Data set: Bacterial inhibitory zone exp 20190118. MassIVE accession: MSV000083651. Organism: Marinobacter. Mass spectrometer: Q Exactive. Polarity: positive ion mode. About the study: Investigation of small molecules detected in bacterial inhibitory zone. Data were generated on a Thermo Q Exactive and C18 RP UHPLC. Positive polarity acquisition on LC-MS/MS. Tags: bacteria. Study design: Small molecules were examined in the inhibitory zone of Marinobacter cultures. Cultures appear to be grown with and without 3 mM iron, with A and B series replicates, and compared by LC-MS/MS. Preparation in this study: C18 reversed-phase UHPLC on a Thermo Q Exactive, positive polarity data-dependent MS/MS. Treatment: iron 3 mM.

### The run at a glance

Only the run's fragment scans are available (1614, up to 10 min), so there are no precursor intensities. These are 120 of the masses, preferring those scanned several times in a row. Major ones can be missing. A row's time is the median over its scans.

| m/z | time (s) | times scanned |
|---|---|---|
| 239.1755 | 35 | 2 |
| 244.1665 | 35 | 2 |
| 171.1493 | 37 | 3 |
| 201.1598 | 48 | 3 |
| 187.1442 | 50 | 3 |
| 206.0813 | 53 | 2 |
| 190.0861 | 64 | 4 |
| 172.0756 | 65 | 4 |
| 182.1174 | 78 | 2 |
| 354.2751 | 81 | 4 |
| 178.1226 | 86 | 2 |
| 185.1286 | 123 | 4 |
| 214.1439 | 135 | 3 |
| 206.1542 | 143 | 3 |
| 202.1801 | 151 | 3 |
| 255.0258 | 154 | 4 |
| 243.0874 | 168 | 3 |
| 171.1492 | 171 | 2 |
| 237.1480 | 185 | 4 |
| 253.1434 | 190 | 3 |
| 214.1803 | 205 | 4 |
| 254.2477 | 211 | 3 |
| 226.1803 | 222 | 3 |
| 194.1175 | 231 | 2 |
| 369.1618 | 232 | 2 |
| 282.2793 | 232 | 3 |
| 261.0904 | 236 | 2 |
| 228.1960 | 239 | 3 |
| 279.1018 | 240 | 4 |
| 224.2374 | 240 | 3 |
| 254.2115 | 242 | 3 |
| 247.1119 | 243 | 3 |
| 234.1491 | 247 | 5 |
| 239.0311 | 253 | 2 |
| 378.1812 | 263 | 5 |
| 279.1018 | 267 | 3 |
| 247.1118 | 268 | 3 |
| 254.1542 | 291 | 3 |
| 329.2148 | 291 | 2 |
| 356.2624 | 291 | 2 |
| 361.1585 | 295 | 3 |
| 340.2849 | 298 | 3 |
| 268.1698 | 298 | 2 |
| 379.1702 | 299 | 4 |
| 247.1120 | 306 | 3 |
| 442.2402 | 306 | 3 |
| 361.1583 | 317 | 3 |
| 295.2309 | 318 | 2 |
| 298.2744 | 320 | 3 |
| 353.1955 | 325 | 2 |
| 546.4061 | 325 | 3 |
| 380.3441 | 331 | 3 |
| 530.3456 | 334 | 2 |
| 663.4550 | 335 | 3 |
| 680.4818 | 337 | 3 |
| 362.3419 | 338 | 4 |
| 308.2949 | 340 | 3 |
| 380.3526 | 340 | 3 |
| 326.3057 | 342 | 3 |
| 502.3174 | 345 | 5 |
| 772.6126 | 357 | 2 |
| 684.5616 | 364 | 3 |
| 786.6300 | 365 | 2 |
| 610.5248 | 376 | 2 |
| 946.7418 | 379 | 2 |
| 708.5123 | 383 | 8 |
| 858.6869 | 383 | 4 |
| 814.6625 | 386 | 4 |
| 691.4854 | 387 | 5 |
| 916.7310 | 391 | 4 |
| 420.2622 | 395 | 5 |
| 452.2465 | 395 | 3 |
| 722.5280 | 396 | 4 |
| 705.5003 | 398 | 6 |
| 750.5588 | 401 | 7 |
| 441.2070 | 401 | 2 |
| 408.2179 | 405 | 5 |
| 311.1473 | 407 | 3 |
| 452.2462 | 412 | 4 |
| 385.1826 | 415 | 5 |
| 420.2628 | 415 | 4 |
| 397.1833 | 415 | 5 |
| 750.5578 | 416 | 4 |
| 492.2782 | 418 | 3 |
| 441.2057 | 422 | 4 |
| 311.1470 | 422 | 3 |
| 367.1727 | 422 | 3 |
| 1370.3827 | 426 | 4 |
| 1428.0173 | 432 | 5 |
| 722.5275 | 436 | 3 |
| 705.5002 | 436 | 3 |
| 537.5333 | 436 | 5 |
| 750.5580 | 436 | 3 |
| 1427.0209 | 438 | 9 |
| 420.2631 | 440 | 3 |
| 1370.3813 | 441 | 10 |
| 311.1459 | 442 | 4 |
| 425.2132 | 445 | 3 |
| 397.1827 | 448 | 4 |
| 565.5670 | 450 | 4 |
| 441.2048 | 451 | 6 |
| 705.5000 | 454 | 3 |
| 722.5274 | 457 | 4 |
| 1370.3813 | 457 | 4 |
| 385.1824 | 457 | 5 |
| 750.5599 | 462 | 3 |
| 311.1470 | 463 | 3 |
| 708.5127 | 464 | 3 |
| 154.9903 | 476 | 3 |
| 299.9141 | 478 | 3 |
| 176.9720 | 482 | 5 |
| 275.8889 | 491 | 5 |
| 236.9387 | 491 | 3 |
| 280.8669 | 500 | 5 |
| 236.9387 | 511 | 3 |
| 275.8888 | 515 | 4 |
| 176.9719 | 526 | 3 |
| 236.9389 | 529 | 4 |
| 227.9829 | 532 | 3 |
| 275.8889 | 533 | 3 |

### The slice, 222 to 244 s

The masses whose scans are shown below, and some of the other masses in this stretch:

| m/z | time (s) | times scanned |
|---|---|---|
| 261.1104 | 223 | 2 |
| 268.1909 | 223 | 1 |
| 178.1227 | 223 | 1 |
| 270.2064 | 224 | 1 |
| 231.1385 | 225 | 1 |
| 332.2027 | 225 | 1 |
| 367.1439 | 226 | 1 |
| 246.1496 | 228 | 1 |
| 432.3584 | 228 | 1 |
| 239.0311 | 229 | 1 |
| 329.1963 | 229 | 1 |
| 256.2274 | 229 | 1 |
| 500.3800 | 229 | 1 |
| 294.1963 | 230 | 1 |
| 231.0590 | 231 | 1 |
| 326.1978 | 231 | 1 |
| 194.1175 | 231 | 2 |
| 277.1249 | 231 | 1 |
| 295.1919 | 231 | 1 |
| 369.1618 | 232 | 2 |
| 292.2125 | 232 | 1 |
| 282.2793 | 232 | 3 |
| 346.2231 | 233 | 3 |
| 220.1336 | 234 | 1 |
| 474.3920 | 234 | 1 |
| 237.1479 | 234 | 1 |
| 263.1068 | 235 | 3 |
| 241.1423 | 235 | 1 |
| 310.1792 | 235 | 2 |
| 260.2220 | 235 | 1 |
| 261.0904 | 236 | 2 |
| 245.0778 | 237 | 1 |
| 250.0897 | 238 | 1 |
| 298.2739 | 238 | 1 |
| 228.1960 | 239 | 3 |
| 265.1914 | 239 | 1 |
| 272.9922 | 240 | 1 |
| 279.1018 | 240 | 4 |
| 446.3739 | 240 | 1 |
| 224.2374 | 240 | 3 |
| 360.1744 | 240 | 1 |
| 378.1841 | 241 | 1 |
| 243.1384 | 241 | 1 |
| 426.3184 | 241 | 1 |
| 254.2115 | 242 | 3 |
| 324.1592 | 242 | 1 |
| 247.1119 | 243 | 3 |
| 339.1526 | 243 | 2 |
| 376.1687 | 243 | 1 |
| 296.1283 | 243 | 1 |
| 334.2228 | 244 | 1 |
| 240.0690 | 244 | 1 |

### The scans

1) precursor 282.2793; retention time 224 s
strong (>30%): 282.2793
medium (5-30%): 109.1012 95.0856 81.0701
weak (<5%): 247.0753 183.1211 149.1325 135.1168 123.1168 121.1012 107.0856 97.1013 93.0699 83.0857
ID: The ion is C18H36NO+.
Annotated peaks:
81.0701 C6H9+
83.0857 C6H11+ (C12H25NO lost)
93.0699 C7H9+
95.0856 C7H11+ (C11H25NO lost)
97.1013 C7H13+ (C11H23NO lost)
107.0856 C8H11+
109.1012 C8H13+ (C10H23NO lost)
121.1012 C9H13+
123.1168 C9H15+ (C9H21NO lost)
135.1168 C10H15+
149.1325 C11H17+
282.2793 C18H36NO+ precursor

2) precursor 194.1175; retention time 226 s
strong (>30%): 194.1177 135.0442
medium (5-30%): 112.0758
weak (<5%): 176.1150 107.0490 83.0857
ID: Likely formula C11H15NO2 ([M+H]+, ion C11H16NO2+).
Annotated peaks:
107.0490 C7H7O+ (C4H9NO lost)
112.0758 C6H10NO+ (C5H6O lost)
135.0442 C8H7O2+ (C3H9N lost)
194.1177 C11H16NO2+ precursor
Chance of each structure for C11H15NO2 [M+H]+:
1,3-Benzodioxolylbutanamine, CCC(N)Cc1ccc2c(c1)OCO2 0.08
2-phenyl-2-(propan-2-ylamino)acetic acid, CC(C)NC(C(=O)O)c1ccccc1 0.04
something else 0.88

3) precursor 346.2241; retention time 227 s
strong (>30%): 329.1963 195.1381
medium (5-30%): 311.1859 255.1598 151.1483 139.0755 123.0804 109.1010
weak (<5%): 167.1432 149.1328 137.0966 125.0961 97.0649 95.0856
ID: Formula only (level 4): C18H27N5O2, [M+H]+.
Annotated peaks:
95.0856 C7H11+
97.0649 C6H9O+
109.1010 C8H13+
139.0755 C8H11O2+
149.1328 C11H17+ (C7H11N5O2 lost)
151.1483 C11H19+ (C7H9N5O2 lost)
167.1432 C11H19O+ (C7H9N5O lost)
195.1381 C12H19O2+ (C6H9N5 lost)
255.1598 C15H19N4+ (C3H9NO2 lost)
311.1859 C18H23N4O+ (H2O + NH3 lost)
329.1963 C18H25N4O2+ (NH3 lost)

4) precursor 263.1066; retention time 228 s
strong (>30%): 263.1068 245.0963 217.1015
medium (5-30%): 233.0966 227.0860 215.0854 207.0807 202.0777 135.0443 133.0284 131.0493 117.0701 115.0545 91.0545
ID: The ion is C18H15O2+.
Annotated peaks:
91.0545 C7H7+ (C11H8O2 lost)
115.0545 C9H7+ (C9H8O2 lost)
117.0701 C9H9+ (C9H6O2 lost)
131.0493 C9H7O+ (C9H8O lost)
133.0284 C8H5O2+ (C10H10 lost)
135.0443 C8H7O2+ (C10H8 lost)
202.0777 C16H10+•
207.0807 C15H11O+ (C3H4O lost)
215.0854 C17H11+ (CH4O2 lost)
217.1015 C17H13+ (CH2O2 lost)
227.0860 C18H11+ (2 H2O lost)
233.0966 C17H13O+ (CH2O lost)
245.0963 C18H13O+ (H2O lost)
263.1068 C18H15O2+ precursor

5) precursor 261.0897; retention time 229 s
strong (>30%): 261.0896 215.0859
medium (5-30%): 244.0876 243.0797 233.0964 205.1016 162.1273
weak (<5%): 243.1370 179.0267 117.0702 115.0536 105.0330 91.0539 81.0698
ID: Ion formula probably C18H13O2+.
Annotated peaks:
91.0539 C7H7+ (C11H6O2 lost)
105.0330 C7H5O+ (C11H8O lost)
115.0536 C9H7+ (C9H6O2 lost)
205.1016 C16H13+ (C2O2 lost)
215.0859 C17H11+ (CH2O2 lost)
233.0964 C17H13O+ (CO lost)
243.0797 C18H11O+ (H2O lost)
244.0876 C18H12O+•
261.0896 C18H13O2+ precursor

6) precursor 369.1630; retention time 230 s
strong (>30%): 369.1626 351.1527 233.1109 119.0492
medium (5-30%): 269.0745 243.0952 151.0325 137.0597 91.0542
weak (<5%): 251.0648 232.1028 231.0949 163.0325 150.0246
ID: Likely formula C21H24N2O2S ([M+H]+, ion C21H25N2O2S+).
Annotated peaks:
91.0542 C7H7+
119.0492 C8H7O+
137.0597 C8H9O2+
151.0325 C7H7N2S+
233.1109 C13H17N2S+ (C8H8O2 lost)
243.0952 C14H15N2S+ (C7H10O2 lost)
269.0745 C15H13N2OS+ (C6H12O lost)
351.1527 C21H23N2OS+ (H2O lost)
369.1626 C21H25N2O2S+ precursor

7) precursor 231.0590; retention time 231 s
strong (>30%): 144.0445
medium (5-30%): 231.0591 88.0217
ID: Tentatively 3-(4,5-dihydro-1,3-thiazole-2-carbonyl)-1H-indole, O=C(C1=NCCS1)c1c[nH]c2ccccc12 (C12H10N2OS, [M+H]+).
Annotated peaks:
88.0217 C3H6NS+ (C9H5NO lost)
144.0445 C9H6NO+ (C3H5NS lost)
231.0591 C12H11N2OS+ precursor
Chance of each structure for C12H10N2OS [M+H]+:
3-(4,5-dihydro-1,3-thiazole-2-carbonyl)-1H-indole, O=C(C1=NCCS1)c1c[nH]c2ccccc12 0.56
something else 0.44

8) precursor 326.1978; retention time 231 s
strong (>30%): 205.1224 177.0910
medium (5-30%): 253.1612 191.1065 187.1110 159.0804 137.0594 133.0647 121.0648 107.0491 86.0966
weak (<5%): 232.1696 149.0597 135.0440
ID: Small ions: 121.0648 C8H9O+, 107.0491 C7H7O+, 86.0966 C5H12N+.

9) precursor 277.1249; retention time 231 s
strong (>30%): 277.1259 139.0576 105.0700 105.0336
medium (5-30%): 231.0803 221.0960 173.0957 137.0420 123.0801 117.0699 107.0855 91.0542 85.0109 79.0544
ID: Likely formula C16H20O2S ([M+H]+, ion C16H21O2S+).
Annotated peaks:
79.0544 C6H7+ (C10H14O2S lost)
85.0109 C4H5S+ (C12H16O2 lost)
91.0542 C7H7+ (C9H14O2S lost)
105.0336 C7H5O+ (C9H16OS lost)
105.0700 C8H9+ (C8H12O2S lost)
107.0855 C8H11+ (C8H10O2S lost)
117.0699 C9H9+ (C7H12O2S lost)
137.0420 C8H9S+ (C8H12O2 lost)
139.0576 C8H11S+ (C8H10O2 lost)
173.0957 C12H13O+ (C4H8OS lost)
277.1259 C16H21O2S+ precursor

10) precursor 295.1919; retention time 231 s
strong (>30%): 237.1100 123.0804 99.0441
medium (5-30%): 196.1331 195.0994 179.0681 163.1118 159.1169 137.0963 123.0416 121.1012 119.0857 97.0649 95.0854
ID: Small ions: 163.1118 C11H15O+, 159.1169 C12H15+, 137.0963 C9H13O+, 121.1012 C9H13+, 119.0857 C9H11+, 99.0441 C5H7O2+, 97.0649 C6H9O+, 95.0854 C7H11+.

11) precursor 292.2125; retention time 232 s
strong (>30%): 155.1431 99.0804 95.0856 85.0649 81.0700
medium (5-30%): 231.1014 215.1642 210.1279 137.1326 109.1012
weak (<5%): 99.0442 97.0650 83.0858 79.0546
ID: Likely formula C14H26O5 ([M+NH4]+, ion C14H30NO5+).
Annotated peaks:
81.0700 C6H9+
85.0649 C5H9O+
95.0856 C7H11+
97.0650 C6H9O+
99.0804 C6H11O+ (C8H19NO4 lost)
109.1012 C8H13+
137.1326 C10H17+
155.1431 C10H19O+ (C4H11NO4 lost)
215.1642 C12H23O3+ (C2H7NO2 lost)

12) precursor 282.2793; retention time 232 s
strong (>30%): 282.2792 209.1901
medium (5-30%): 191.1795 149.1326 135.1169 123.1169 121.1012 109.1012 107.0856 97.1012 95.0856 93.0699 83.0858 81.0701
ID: The ion is C18H36NO+.
Annotated peaks:
81.0701 C6H9+
83.0858 C6H11+ (C12H25NO lost)
93.0699 C7H9+
95.0856 C7H11+ (C11H25NO lost)
97.1012 C7H13+ (C11H23NO lost)
107.0856 C8H11+
109.1012 C8H13+ (C10H23NO lost)
121.1012 C9H13+
123.1169 C9H15+ (C9H21NO lost)
135.1169 C10H15+
149.1326 C11H17+
209.1901 C14H25O+ (C4H11N lost)
282.2792 C18H36NO+ precursor

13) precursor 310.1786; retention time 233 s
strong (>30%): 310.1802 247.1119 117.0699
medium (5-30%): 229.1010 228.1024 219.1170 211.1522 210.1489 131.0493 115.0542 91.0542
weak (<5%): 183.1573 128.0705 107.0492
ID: Ion formula probably C20H24NO2+.
Annotated peaks:
91.0542 C7H7+
107.0492 C7H7O+
115.0542 C9H7+ (C11H17NO2 lost)
117.0699 C9H9+ (C11H15NO2 lost)
128.0705 C6H10NO2+ (C14H14 lost)
131.0493 C9H7O+ (C11H17NO lost)
210.1489 C12H20NO2+ (C8H4 lost)
219.1170 C17H15+ (C3H9NO2 lost)
228.1024 C14H14NO2+ (C6H10 lost)
229.1010 C18H13+
247.1119 C18H15O+
310.1802 C20H24NO2+ precursor

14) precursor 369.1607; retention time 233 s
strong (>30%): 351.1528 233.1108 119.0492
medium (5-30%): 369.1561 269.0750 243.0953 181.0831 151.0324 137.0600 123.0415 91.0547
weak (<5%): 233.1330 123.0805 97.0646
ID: Small ions: 137.0600 C8H9O2+, 91.0547 C7H7+.

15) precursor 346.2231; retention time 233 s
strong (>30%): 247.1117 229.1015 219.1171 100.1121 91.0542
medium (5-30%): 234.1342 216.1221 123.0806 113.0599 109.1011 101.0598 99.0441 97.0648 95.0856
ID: Ion formula probably C17H32NO6+. This ion alone may not settle the call.

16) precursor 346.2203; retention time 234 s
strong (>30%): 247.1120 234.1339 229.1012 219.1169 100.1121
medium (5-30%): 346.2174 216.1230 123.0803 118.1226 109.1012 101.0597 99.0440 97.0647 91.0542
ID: Small ions: 118.1226 C6H16NO+, 109.1012 C8H13+, 101.0597 C5H9O2+, 100.1121 C6H14N+, 99.0440 C5H7O2+, 97.0647 C6H9O+, 91.0542 C7H7+.

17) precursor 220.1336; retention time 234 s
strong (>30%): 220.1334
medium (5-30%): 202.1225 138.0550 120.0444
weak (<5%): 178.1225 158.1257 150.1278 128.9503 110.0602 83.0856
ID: Likely formula C13H17NO2 ([M+H]+, ion C13H18NO2+).
Annotated peaks:
83.0856 C6H11+ (C7H7NO2 lost)
120.0444 C7H6NO+ (C6H12O lost)
138.0550 C7H8NO2+ (C6H10 lost)
150.1278 C10H16N+ (C3H2O2 lost)
178.1225 C11H16NO+ (C2H2O lost)
202.1225 C13H16NO+ (H2O lost)
220.1334 C13H18NO2+ precursor

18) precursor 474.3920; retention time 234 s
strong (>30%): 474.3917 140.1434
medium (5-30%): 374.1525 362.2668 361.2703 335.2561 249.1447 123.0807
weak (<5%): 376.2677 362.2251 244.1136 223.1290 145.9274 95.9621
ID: Small ions: 140.1434 C9H18N+.

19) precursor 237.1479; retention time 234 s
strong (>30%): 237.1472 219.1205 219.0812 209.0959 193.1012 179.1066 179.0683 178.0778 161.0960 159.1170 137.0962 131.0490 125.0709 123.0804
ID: The ion is C14H21O3+. This scan alone may not settle the call.
Annotated peaks:
137.0962 C9H13O+ (C5H8O2 lost)
159.1170 C12H15+ (C2H6O3 lost)
161.0960 C11H13O+ (C3H8O2 lost)
179.1066 C11H15O2+ (C3H6O lost)
237.1472 C14H21O3+ precursor

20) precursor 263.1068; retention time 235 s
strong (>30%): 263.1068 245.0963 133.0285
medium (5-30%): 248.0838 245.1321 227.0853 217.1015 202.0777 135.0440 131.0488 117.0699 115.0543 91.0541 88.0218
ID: The ion is C18H15O2+.
Annotated peaks:
91.0541 C7H7+ (C11H8O2 lost)
115.0543 C9H7+ (C9H8O2 lost)
117.0699 C9H9+ (C9H6O2 lost)
131.0488 C9H7O+ (C9H8O lost)
133.0285 C8H5O2+ (C10H10 lost)
135.0440 C8H7O2+ (C10H8 lost)
217.1015 C17H13+ (CH2O2 lost)
227.0853 C18H11+ (2 H2O lost)
245.0963 C18H13O+ (H2O lost)
263.1068 C18H15O2+ precursor

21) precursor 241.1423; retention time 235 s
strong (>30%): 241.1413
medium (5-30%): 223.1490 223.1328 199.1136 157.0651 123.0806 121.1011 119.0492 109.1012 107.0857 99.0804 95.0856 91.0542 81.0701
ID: Precursor loses H2O to 223.1328. Small ions: 121.1011 C9H13+, 109.1012 C8H13+, 107.0857 C8H11+, 99.0804 C6H11O+, 95.0856 C7H11+, 91.0542 C7H7+, 81.0701 C6H9+. Possible markers: 91.0542 (benzyl or tropylium).

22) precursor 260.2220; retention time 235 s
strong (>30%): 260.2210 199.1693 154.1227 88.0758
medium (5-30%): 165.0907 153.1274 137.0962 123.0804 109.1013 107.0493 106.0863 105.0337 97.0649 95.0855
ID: The ion is C14H30NO3+.
Annotated peaks:
88.0758 C4H10NO+ (C10H20O2 lost)
95.0855 C7H11+
97.0649 C6H9O+
106.0863 C4H12NO2+ (C10H18O lost)
107.0493 C7H7O+
109.1013 C8H13+
137.0962 C9H13O+
199.1693 C12H23O2+ (C2H7NO lost)
260.2210 C14H30NO3+ precursor

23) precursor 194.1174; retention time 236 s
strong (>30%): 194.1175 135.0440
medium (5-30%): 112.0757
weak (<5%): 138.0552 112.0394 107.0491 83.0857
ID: Likely formula C11H15NO2 ([M+H]+, ion C11H16NO2+).
Annotated peaks:
107.0491 C7H7O+ (C4H9NO lost)
112.0757 C6H10NO+ (C5H6O lost)
135.0440 C8H7O2+ (C3H9N lost)
194.1175 C11H16NO2+ precursor
Chance of each structure for C11H15NO2 [M+H]+:
1,3-Benzodioxolylbutanamine, CCC(N)Cc1ccc2c(c1)OCO2 0.08
2-phenyl-2-(propan-2-ylamino)acetic acid, CC(C)NC(C(=O)O)c1ccccc1 0.03
something else 0.89

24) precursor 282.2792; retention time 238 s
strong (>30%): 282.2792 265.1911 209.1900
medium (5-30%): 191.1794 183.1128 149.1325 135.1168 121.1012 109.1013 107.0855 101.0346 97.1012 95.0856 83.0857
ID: Ion formula probably C18H36NO+.
Annotated peaks:
83.0857 C6H11+ (C12H25NO lost)
95.0856 C7H11+ (C11H25NO lost)
97.1012 C7H13+ (C11H23NO lost)
107.0855 C8H11+
109.1013 C8H13+ (C10H23NO lost)
121.1012 C9H13+
135.1168 C10H15+
149.1325 C11H17+
209.1900 C14H25O+ (C4H11N lost)
282.2792 C18H36NO+ precursor

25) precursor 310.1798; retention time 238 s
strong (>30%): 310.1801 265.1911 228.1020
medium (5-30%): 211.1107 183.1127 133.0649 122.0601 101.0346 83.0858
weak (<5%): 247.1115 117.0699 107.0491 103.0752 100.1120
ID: Ion formula probably C20H24NO2+. This scan alone may not settle the call.

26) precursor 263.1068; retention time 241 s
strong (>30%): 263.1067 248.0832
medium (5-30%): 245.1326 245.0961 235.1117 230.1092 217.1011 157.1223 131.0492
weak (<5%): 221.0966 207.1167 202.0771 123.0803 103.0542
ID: The ion is C18H15O2+.
Annotated peaks:
103.0542 C8H7+ (C10H8O2 lost)
131.0492 C9H7O+ (C9H8O lost)
207.1167 C16H15+ (C2O2 lost)
217.1011 C17H13+ (CH2O2 lost)
221.0966 C16H13O+ (C2H2O lost)
235.1117 C17H15O+ (CO lost)
245.0961 C18H13O+ (H2O lost)
248.0832 C17H12O2+•
263.1067 C18H15O2+ precursor

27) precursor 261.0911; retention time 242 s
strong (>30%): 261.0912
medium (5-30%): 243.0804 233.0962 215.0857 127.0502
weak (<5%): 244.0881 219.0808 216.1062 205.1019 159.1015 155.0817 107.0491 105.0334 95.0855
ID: The ion is C18H13O2+.
Annotated peaks:
105.0334 C7H5O+ (C11H8O lost)
107.0491 C7H7O+ (C11H6O lost)
205.1019 C16H13+ (C2O2 lost)
215.0857 C17H11+ (CH2O2 lost)
219.0808 C16H11O+ (C2H2O lost)
233.0962 C17H13O+ (CO lost)
243.0804 C18H11O+ (H2O lost)
244.0881 C18H12O+•
261.0912 C18H13O2+ precursor

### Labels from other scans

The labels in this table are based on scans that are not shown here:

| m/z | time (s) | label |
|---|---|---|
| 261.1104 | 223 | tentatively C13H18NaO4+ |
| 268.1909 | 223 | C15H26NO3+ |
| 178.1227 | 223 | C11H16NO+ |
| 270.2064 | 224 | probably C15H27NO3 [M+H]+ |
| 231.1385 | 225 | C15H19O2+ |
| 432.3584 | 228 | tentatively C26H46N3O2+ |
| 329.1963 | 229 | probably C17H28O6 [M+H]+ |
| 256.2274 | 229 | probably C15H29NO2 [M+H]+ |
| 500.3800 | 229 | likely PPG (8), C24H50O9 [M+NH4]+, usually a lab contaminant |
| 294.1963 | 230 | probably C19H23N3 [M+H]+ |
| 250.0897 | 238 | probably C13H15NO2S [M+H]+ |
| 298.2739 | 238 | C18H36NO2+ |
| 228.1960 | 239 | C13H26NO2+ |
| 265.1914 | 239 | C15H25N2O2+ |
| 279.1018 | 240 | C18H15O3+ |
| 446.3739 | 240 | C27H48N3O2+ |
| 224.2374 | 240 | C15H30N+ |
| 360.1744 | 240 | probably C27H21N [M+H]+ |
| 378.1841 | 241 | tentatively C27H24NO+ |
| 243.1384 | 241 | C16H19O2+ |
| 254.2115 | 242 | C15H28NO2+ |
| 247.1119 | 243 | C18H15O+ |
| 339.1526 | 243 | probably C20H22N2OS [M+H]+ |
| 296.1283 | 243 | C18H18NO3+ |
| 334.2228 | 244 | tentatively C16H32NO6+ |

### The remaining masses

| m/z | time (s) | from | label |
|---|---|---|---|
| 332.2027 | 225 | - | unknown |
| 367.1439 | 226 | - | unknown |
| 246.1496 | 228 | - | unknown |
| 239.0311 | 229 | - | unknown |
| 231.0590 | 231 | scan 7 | tentatively 3-(4,5-dihydro-1,3-thiazole-2-carbonyl)-1H-indole, C12H10N2OS [M+H]+ |
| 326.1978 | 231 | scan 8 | unknown |
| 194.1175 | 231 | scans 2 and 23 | probably C11H15NO2 [M+H]+ |
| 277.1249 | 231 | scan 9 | probably C16H20O2S [M+H]+ |
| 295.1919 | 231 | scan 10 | unknown |
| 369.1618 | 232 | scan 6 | probably C21H24N2O2S [M+H]+ |
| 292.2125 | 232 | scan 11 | probably C14H26O5 [M+NH4]+ |
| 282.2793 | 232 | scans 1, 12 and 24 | C18H36NO+ |
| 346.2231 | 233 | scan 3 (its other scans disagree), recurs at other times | probably C18H27N5O2 [M+H]+ (perhaps background, or a peak's tail) |
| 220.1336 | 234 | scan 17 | probably C13H17NO2 [M+H]+ |
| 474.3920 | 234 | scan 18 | unknown |
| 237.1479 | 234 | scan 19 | probably C14H21O3+ |
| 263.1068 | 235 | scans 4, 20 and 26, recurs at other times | C18H15O2+ (perhaps background, or a peak's tail) |
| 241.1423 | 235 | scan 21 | unknown |
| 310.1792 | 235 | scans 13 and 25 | tentatively C20H24NO2+ |
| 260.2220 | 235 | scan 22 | C14H30NO3+ |
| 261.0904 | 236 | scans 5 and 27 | tentatively C18H13O2+ |
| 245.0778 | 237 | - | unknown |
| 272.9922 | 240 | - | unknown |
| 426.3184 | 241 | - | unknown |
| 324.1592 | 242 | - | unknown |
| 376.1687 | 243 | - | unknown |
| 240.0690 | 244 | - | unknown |